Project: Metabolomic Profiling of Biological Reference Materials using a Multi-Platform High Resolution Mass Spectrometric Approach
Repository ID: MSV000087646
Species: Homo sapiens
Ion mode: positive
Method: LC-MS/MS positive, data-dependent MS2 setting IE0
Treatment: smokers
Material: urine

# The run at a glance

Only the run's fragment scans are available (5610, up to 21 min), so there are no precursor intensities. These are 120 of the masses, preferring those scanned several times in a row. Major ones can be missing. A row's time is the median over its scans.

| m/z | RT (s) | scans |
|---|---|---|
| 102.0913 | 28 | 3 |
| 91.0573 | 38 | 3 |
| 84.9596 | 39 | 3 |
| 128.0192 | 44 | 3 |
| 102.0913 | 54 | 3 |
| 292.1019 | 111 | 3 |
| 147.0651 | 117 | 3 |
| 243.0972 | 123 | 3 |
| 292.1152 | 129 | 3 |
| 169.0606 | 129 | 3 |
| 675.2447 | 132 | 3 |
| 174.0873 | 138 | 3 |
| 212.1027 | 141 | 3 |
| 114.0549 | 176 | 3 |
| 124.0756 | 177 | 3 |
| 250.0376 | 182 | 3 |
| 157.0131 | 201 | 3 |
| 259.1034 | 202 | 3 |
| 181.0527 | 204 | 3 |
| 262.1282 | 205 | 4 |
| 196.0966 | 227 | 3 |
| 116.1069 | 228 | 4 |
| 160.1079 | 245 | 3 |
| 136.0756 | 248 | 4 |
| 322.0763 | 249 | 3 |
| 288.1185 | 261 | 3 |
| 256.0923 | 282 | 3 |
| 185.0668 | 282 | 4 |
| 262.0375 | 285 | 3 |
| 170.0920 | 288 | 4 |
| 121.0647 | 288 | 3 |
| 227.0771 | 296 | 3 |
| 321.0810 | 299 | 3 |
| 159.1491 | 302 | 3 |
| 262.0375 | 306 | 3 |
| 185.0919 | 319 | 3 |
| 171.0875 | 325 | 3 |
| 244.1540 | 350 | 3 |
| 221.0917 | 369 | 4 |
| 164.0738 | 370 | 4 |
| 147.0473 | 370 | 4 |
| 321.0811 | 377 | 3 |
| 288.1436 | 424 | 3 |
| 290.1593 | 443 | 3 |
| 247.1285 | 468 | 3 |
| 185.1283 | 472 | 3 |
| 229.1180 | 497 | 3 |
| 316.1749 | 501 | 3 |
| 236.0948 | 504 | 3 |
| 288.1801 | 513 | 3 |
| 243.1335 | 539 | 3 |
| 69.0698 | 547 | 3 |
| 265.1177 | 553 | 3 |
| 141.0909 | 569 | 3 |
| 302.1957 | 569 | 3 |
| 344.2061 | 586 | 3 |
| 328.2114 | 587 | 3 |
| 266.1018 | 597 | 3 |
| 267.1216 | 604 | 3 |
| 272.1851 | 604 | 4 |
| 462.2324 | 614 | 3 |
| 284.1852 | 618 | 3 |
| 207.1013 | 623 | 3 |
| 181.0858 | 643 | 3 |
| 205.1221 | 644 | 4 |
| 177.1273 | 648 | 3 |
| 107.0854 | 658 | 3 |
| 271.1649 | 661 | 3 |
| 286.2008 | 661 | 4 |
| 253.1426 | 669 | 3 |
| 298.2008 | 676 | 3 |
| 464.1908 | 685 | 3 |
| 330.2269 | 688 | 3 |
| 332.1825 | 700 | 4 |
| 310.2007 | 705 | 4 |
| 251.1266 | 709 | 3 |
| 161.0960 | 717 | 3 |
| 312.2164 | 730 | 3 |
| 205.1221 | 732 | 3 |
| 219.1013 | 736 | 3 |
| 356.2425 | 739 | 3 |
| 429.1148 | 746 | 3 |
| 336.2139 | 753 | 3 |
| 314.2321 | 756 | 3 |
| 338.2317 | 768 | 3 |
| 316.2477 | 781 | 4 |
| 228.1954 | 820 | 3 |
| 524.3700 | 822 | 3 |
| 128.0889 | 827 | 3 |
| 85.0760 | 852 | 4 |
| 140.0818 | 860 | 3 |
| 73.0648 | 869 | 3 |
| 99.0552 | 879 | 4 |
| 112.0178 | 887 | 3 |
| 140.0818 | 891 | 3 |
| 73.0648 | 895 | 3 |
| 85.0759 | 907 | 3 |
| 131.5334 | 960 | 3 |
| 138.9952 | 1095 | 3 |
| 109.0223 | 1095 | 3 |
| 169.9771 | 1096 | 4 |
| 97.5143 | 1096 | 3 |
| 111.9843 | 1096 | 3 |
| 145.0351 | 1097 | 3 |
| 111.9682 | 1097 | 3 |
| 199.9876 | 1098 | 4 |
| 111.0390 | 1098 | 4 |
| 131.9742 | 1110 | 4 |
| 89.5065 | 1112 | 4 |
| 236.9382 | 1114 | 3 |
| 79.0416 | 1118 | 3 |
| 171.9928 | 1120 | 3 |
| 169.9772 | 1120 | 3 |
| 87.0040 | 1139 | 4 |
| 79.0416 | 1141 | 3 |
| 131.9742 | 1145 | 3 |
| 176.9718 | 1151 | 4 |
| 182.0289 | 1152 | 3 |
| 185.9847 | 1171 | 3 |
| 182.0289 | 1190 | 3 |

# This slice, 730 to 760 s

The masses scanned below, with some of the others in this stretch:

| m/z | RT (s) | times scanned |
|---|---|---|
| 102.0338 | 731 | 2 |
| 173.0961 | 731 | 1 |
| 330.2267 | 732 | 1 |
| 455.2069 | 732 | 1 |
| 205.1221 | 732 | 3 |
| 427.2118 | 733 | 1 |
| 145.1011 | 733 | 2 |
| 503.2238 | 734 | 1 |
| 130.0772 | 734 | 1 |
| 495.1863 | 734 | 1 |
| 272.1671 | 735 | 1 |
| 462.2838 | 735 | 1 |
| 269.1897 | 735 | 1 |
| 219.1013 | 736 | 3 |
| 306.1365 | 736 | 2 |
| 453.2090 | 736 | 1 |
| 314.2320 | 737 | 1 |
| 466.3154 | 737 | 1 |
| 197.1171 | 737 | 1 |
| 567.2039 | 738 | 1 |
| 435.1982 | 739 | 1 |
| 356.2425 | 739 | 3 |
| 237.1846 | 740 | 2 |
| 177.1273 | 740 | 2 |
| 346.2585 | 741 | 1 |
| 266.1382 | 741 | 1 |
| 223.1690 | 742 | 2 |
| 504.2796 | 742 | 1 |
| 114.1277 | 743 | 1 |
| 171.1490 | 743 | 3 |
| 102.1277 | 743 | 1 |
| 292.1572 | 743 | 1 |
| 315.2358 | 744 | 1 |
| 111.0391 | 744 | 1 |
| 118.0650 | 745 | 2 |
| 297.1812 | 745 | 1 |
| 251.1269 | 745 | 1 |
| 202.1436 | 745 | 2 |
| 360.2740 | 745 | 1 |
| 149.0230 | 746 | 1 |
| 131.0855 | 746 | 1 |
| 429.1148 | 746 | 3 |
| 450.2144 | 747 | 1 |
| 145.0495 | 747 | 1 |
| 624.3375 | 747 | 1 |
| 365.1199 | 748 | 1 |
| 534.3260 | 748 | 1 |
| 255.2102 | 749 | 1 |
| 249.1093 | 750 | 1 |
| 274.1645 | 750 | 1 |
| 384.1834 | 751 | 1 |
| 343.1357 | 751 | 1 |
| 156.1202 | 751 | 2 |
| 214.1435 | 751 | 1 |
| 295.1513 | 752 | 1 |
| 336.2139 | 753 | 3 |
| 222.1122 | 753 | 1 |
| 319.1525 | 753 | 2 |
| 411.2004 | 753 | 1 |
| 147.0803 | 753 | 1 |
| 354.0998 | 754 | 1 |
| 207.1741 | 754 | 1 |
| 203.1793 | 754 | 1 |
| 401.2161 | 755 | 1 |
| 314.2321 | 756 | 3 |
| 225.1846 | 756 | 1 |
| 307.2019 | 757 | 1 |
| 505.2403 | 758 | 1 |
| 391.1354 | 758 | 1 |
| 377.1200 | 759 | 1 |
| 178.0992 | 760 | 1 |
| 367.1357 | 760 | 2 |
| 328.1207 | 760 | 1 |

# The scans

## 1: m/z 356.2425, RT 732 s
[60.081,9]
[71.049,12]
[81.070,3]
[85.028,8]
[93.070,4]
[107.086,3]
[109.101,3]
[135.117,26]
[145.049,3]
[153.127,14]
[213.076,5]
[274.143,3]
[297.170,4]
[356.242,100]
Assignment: C19H34NO5+; most likely C19H33NO5 as [M+H]+. No structure assigned.

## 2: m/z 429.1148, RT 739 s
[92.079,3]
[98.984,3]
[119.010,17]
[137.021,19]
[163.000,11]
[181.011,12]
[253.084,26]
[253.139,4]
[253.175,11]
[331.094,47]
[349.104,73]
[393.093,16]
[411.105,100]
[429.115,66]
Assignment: C20H22NaO9+; most likely C20H22O9 as [M+Na]+. No structure assigned.
Structure candidates for C20H22O9 [M+Na]+, most likely first: COc1ccc2cc(C(C)C(=O)OC3C(O)OC(C(=O)O)C(O)C3O)ccc2c1 17%; Naproxen Glucuronide, COc1ccc2cc(C(C)C(=O)OC3OC(C(=O)O)C(O)C(O)C3O)ccc2c1 9%; COc1ccc2cc(C(C)C(=O)OC3C(O)C(O)OC(C(=O)O)C3O)ccc2c1 7%; COc1ccc2cc(C(C)C(=O)OC3C(C(=O)O)OC(O)C(O)C3O)ccc2c1 4%; not listed 63%

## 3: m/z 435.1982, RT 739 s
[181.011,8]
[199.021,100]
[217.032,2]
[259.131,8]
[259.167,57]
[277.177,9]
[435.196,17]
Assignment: Fragment formulas: 259.167 C15H24NaO2+, 199.021 C6H8NaO6+. C21H32NaO8+; most likely C21H32O8 as [M+Na]+. No structure assigned.

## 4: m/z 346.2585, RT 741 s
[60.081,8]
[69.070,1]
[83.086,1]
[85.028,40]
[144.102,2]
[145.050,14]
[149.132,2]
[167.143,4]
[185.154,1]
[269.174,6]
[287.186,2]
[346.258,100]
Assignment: Peaks explained: 145.050 C6H9O4+, 85.028 C4H5O2+, 60.081 C3H10N+. [M+H]+ of CAR 11:0;O, C18H35NO5 (rule-based lipid annotation).

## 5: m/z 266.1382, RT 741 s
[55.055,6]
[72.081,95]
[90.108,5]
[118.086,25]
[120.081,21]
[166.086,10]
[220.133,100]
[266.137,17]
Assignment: The ion is C14H20NO4+. Likely class: Carboxylic acids and derivatives.

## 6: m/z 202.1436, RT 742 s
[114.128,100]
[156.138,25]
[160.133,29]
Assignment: [M+H]+ of C10H19NO3, probably N-Acetylaminooctanoic acid, CCCCCCC(NC(C)=O)C(=O)O. Likely class: Carboxylic acids and derivatives.
Structure candidates for C10H19NO3 [M+H]+, most likely first: N-Acetylaminooctanoic acid, CCCCCCC(NC(C)=O)C(=O)O 73%; not listed 27%

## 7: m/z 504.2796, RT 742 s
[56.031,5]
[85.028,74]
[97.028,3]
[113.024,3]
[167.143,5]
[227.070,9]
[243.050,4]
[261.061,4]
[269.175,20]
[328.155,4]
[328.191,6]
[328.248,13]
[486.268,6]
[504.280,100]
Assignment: Fragment formulas: 269.175 C15H25O4+, 85.028 C4H5O2+. Ion formula probably C24H42NO10+.

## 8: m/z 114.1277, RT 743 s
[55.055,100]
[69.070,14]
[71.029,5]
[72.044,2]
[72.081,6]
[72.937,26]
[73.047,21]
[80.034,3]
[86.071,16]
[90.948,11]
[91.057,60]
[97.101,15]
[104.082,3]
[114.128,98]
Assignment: The ion is C7H16N+. Possibly formed in the source.

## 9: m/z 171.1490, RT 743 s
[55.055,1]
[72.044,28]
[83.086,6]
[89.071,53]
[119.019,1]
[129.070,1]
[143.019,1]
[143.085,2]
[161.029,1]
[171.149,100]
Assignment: Peaks explained: 89.071 C3H9N2O+, 83.086 C6H11+, 72.044 C3H6NO+. C9H19N2O+; most likely C9H18N2O as [M+H]+. No structure assigned.
Structure candidates for C9H18N2O [M+H]+, most likely first: 3-Cyclohexyl-1,1-dimethylurea, CN(C)C(=O)NC1CCCCC1 28%; not listed 72%

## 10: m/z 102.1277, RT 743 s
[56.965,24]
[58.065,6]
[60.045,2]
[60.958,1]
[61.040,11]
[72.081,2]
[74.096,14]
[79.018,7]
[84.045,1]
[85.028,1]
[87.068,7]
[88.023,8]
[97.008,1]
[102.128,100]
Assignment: Peaks explained: 74.096 C4H12N+, 72.081 C4H10N+, 58.065 C3H8N+. Ion formula probably C6H16N+.

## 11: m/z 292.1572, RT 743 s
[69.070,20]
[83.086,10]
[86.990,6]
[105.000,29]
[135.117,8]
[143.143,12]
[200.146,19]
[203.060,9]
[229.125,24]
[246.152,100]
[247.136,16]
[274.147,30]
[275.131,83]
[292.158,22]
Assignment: C13H26NO4S+; most likely C13H25NO4S as [M+H]+. No structure assigned. Likely class: Carboxylic acids and derivatives.
Structure candidates for C13H25NO4S [M+H]+, most likely first: CCCCCCCCC(SCC(N)C(=O)O)C(=O)O (in silico) 11%; not listed 89%

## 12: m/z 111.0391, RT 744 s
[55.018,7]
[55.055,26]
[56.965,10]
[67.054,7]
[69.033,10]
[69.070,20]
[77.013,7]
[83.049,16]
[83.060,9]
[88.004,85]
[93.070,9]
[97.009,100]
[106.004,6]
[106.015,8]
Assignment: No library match. No confident formula.

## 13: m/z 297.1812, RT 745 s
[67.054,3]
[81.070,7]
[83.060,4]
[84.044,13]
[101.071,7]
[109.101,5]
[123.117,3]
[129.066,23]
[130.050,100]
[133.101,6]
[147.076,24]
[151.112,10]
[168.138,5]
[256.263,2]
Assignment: C15H25N2O4+; most likely C15H24N2O4 as [M+H]+. No structure assigned. Likely class: Carboxylic acids and derivatives.

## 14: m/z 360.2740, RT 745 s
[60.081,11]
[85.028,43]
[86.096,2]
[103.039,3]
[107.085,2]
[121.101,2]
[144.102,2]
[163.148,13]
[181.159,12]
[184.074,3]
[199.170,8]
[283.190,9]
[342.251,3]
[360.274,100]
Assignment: Lipid: CAR 12:0;O (C19H37NO5, [M+H]+).

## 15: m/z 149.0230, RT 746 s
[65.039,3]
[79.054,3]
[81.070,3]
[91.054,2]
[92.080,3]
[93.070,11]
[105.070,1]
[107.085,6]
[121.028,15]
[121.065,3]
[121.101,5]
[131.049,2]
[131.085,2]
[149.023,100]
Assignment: Fragments: 121.028 C7H5O2+, 65.039 C5H5+. The ion is C8H5O3+.

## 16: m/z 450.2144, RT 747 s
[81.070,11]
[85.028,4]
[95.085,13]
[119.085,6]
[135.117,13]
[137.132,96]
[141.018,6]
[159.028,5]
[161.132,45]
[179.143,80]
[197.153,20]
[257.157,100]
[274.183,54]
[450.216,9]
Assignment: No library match. Ranked ion formulas (unconfirmed): C20H36NO8S+, score 0.36. Losses from the precursor: C6H8O6 to 274.183. Low-mass fragments fit 161.132 C12H17+, 137.132 C10H17+, 135.117 C10H15+, 95.085 C7H11+, 81.070 C6H9+.

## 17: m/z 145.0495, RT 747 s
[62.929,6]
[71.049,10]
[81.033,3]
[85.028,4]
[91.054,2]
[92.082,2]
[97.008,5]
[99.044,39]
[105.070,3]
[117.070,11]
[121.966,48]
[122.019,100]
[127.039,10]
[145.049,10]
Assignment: The ion is C6H9O4+. Some main peaks are unassigned, so the spectrum may be mixed.

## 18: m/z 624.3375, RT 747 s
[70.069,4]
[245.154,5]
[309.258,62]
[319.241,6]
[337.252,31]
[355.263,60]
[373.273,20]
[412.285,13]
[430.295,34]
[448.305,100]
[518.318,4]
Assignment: Assigned ions: 448.305 C26H42NO5+, 430.295 C26H40NO4+, 355.263 C24H35O2+, 309.258 C23H33+. C32H50NO11+; most likely C32H49NO11 as [M+H]+. No structure assigned. Likely class: Steroids and steroid derivatives.
Structure candidates for C32H49NO11 [M+H]+, most likely first: CC(CCC(=O)NCC(=O)O)C1CCC2C3CCC4CC(OC(=O)C(O)C(O)C(O)C(O)C=O)CCC4(C)C3CC(=O)C12C (in silico) 12%; CC(CCC(=O)NCC(=O)O)C1CCC2C3CCC4CC(OC5OC(C(=O)O)C(O)C(O)C5O)CCC4(C)C3CC(=O)C12C (in silico) 3%; not listed 85%

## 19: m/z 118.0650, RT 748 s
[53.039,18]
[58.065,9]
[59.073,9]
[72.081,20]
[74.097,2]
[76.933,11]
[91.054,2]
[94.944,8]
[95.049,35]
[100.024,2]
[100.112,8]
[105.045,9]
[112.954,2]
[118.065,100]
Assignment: The ion is C8H8N+.

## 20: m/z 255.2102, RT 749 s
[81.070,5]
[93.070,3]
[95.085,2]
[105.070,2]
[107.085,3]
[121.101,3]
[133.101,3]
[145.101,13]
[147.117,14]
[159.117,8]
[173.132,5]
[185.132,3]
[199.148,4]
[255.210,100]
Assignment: The ion is C19H27+.

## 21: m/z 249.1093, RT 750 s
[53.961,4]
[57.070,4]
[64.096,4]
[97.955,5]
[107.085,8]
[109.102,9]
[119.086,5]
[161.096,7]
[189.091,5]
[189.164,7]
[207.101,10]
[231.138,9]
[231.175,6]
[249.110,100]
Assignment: Ion formula probably C12H18NaO4+.
Structure candidates for C12H18O4 [M+Na]+, most likely first: methyl 2-(3-acetyloxy-2,2-dimethylcyclopentylidene)acetate, COC(=O)C=C1CCC(OC(C)=O)C1(C)C 10%; methyl 5-acetyloxy-3-ethylcyclohex-3-ene-1-carboxylate, CCC1=CC(OC(C)=O)CC(C(=O)OC)C1 5%; CC(=O)OC1CCC2C(OC(C)=O)CCC12 3%; not listed 82%

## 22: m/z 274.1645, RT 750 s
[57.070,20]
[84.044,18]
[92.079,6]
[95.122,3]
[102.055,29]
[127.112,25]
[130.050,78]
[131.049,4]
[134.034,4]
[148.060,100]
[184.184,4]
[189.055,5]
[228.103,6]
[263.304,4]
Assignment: Peaks explained: 148.060 C5H10NO4+, 130.050 C5H8NO3+, 102.055 C4H8NO2+. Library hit: Glu-C8:0; C13H23NO5; [M+H]+; C(=O)(O)C(CCC(=O)O)NC(=O)CCCCCCC.

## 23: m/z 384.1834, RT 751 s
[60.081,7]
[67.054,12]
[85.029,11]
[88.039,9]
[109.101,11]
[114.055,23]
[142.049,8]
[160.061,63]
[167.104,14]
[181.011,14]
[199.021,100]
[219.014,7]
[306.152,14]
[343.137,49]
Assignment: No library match. No confident formula. Low-mass fragments fit 160.061 C6H10NO4+, 114.055 C5H8NO2+, 109.101 C8H13+, 85.029 C4H5O2+, 67.054 C5H7+.

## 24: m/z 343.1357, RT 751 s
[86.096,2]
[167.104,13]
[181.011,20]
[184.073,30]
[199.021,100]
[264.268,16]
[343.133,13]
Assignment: C14H24NaO8+; most likely C14H24O8 as [M+Na]+. No structure assigned. Likely class: Organooxygen compounds.
Structure candidates for C14H24O8 [M+Na]+, most likely first: Valproic acid acyl-glucuronide, CCCC(CCC)C(=O)OC1OC(C(=O)O)C(O)C(O)C1O 16%; Octanoylglucuronide, CCCCCCCC(=O)OC1OC(C(=O)O)C(O)C(O)C1O 4%; CCCCC(CC)C(=O)OC1OC(C(=O)O)C(O)C(O)C1O 4%; not listed 76%

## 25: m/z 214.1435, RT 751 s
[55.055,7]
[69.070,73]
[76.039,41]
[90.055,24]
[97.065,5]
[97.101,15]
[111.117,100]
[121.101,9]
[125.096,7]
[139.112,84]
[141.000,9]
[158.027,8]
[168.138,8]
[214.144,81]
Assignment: The ion is C11H20NO3+. Likely class: Carboxylic acids and derivatives.

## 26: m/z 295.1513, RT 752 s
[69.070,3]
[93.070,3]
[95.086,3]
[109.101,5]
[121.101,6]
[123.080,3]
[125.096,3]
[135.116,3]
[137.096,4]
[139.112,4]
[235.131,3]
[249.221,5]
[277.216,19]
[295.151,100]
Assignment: Ion formula probably C14H24NaO5+. This spectrum alone may not be enough to confirm it.
Structure candidates for C14H24O5 [M+Na]+, most likely first: CC(=O)OC1CC(C(C)(C)O)C(OC(C)=O)CC1C 17%; CC(=O)OCC(C)C1OCC(OC(C)=O)C(C)C1C 3%; CCC1(C(C)C)OC(OC(C)=O)C(OC(C)=O)C1C 3%; not listed 77%

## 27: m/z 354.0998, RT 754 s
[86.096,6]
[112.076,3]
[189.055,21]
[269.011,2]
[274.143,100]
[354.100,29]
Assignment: C16H20NO6S+; most likely C16H19NO6S as [M+H]+. No structure assigned.
Structure candidates for C16H19NO6S [M+H]+, most likely first: O=C(C=CC=Cc1ccc(OS(=O)(=O)O)c(O)c1)N1CCCCC1 (in silico) 8%; O=C(C=CC=Cc1ccc(O)c(OS(=O)(=O)O)c1)N1CCCCC1 (in silico) 7%; not listed 85%

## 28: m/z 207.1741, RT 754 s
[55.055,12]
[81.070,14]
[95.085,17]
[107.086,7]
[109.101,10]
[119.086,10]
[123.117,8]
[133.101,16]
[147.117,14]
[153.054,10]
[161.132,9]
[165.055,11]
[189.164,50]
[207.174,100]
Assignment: The ion is C14H23O+.

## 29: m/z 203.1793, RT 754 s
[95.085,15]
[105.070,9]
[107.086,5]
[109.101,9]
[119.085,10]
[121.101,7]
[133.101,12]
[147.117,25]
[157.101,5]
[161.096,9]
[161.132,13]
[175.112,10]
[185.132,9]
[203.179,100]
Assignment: Peaks explained: 147.117 C11H15+, 95.085 C7H11+. The ion is C15H23+.

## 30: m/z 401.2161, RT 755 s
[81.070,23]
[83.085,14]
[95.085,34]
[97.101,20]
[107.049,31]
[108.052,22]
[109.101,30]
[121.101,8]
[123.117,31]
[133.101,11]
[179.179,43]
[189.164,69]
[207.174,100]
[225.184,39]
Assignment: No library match. Ranked ion formulas (unconfirmed): C20H33O8+, score 0.80. If right, neutral C20H32O8, [M+H]+. Losses from the precursor: C6H8O6 to 225.184. Low-mass fragments fit 123.117 C9H15+, 109.101 C8H13+, 107.049 C7H7O+, 95.085 C7H11+, 81.070 C6H9+.

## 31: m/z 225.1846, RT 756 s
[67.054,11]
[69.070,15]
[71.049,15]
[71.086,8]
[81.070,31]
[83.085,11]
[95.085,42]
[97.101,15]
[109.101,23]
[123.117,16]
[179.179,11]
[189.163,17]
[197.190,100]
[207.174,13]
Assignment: The ion is C14H25O2+. Likely class: Fatty Acyls.

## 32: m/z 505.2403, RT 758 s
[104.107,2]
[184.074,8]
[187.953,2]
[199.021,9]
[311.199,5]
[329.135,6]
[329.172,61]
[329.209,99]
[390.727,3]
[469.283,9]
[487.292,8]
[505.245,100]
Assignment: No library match. No confident formula. Losses from the precursor: C6H8O6 to 329.209.

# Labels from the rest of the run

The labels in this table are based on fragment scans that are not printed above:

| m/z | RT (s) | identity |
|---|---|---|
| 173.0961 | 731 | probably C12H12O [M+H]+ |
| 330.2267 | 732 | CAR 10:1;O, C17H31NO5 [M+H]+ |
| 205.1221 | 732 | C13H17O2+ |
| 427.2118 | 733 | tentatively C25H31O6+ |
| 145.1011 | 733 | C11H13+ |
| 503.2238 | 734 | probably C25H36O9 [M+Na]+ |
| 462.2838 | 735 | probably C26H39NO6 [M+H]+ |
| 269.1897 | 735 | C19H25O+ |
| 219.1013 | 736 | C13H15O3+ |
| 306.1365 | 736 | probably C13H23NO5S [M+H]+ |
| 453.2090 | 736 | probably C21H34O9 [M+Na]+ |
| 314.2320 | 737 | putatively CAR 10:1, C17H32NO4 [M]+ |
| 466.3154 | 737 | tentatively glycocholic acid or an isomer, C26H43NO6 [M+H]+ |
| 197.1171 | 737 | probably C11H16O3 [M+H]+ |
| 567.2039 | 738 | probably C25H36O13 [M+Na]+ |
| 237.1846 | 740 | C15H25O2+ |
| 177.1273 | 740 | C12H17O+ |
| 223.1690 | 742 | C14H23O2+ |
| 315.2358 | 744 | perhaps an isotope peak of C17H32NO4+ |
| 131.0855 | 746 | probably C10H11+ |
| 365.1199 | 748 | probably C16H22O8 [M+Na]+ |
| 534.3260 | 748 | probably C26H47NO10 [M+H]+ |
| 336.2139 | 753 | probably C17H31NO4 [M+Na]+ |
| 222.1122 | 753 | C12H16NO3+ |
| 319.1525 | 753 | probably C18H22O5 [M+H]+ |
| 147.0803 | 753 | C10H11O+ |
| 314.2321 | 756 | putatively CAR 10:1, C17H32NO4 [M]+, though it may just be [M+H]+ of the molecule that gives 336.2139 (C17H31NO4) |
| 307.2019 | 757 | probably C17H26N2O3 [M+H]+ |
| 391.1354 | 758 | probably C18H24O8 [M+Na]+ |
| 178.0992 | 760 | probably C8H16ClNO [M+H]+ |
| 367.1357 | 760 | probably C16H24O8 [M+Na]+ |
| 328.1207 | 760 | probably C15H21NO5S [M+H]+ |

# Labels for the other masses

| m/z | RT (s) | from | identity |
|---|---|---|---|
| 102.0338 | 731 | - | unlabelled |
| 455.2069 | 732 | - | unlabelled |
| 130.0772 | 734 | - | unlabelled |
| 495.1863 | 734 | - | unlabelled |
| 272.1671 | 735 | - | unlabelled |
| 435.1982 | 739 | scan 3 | probably C21H32O8 [M+Na]+ |
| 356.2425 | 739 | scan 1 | probably C19H33NO5 [M+H]+ |
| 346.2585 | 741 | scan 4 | CAR 11:0;O, C18H35NO5 [M+H]+ |
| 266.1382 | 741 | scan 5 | C14H20NO4+ |
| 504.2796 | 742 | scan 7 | tentatively C24H42NO10+ |
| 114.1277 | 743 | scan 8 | probably C7H16N+ |
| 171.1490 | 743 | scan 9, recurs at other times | probably C9H18N2O [M+H]+ (perhaps background, or a peak's tail) |
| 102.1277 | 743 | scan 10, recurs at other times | tentatively C6H16N+ (perhaps background, or a peak's tail) |
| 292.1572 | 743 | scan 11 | probably C13H25NO4S [M+H]+ |
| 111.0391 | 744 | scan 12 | unlabelled |
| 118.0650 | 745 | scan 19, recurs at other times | probably C8H8N+ (perhaps background, or a peak's tail) |
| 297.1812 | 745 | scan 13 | probably C15H24N2O4 [M+H]+ |
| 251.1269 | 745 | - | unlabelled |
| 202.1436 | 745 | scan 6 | likely N-Acetylaminooctanoic acid, C10H19NO3 [M+H]+ |
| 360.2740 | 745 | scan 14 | CAR 12:0;O, C19H37NO5 [M+H]+ |
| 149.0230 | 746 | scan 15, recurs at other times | probably C8H5O3+ (perhaps background, or a peak's tail) |
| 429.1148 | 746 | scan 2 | probably C20H22O9 [M+Na]+ |
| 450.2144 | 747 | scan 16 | unlabelled |
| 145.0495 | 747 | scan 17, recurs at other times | probably C6H9O4+ (the spectrum may be mixed) (perhaps background, or a peak's tail) |
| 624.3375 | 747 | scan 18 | probably C32H49NO11 [M+H]+ |
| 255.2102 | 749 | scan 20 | C19H27+ |
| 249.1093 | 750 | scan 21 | tentatively C12H18NaO4+ |
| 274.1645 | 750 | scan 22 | putatively Glu-C8:0, C13H23NO5 [M+H]+ |
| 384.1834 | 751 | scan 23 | unlabelled |
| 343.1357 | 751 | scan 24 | probably C14H24O8 [M+Na]+ |
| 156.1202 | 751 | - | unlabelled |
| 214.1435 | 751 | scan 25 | C11H20NO3+ |
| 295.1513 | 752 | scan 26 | tentatively C14H24NaO5+ |
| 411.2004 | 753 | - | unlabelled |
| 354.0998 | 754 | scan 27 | probably C16H19NO6S [M+H]+ |
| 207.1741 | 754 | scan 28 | C14H23O+ |
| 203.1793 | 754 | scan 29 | C15H23+ |
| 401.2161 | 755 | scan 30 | unlabelled |
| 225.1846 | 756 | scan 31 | C14H25O2+ |
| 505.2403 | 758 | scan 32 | unlabelled |
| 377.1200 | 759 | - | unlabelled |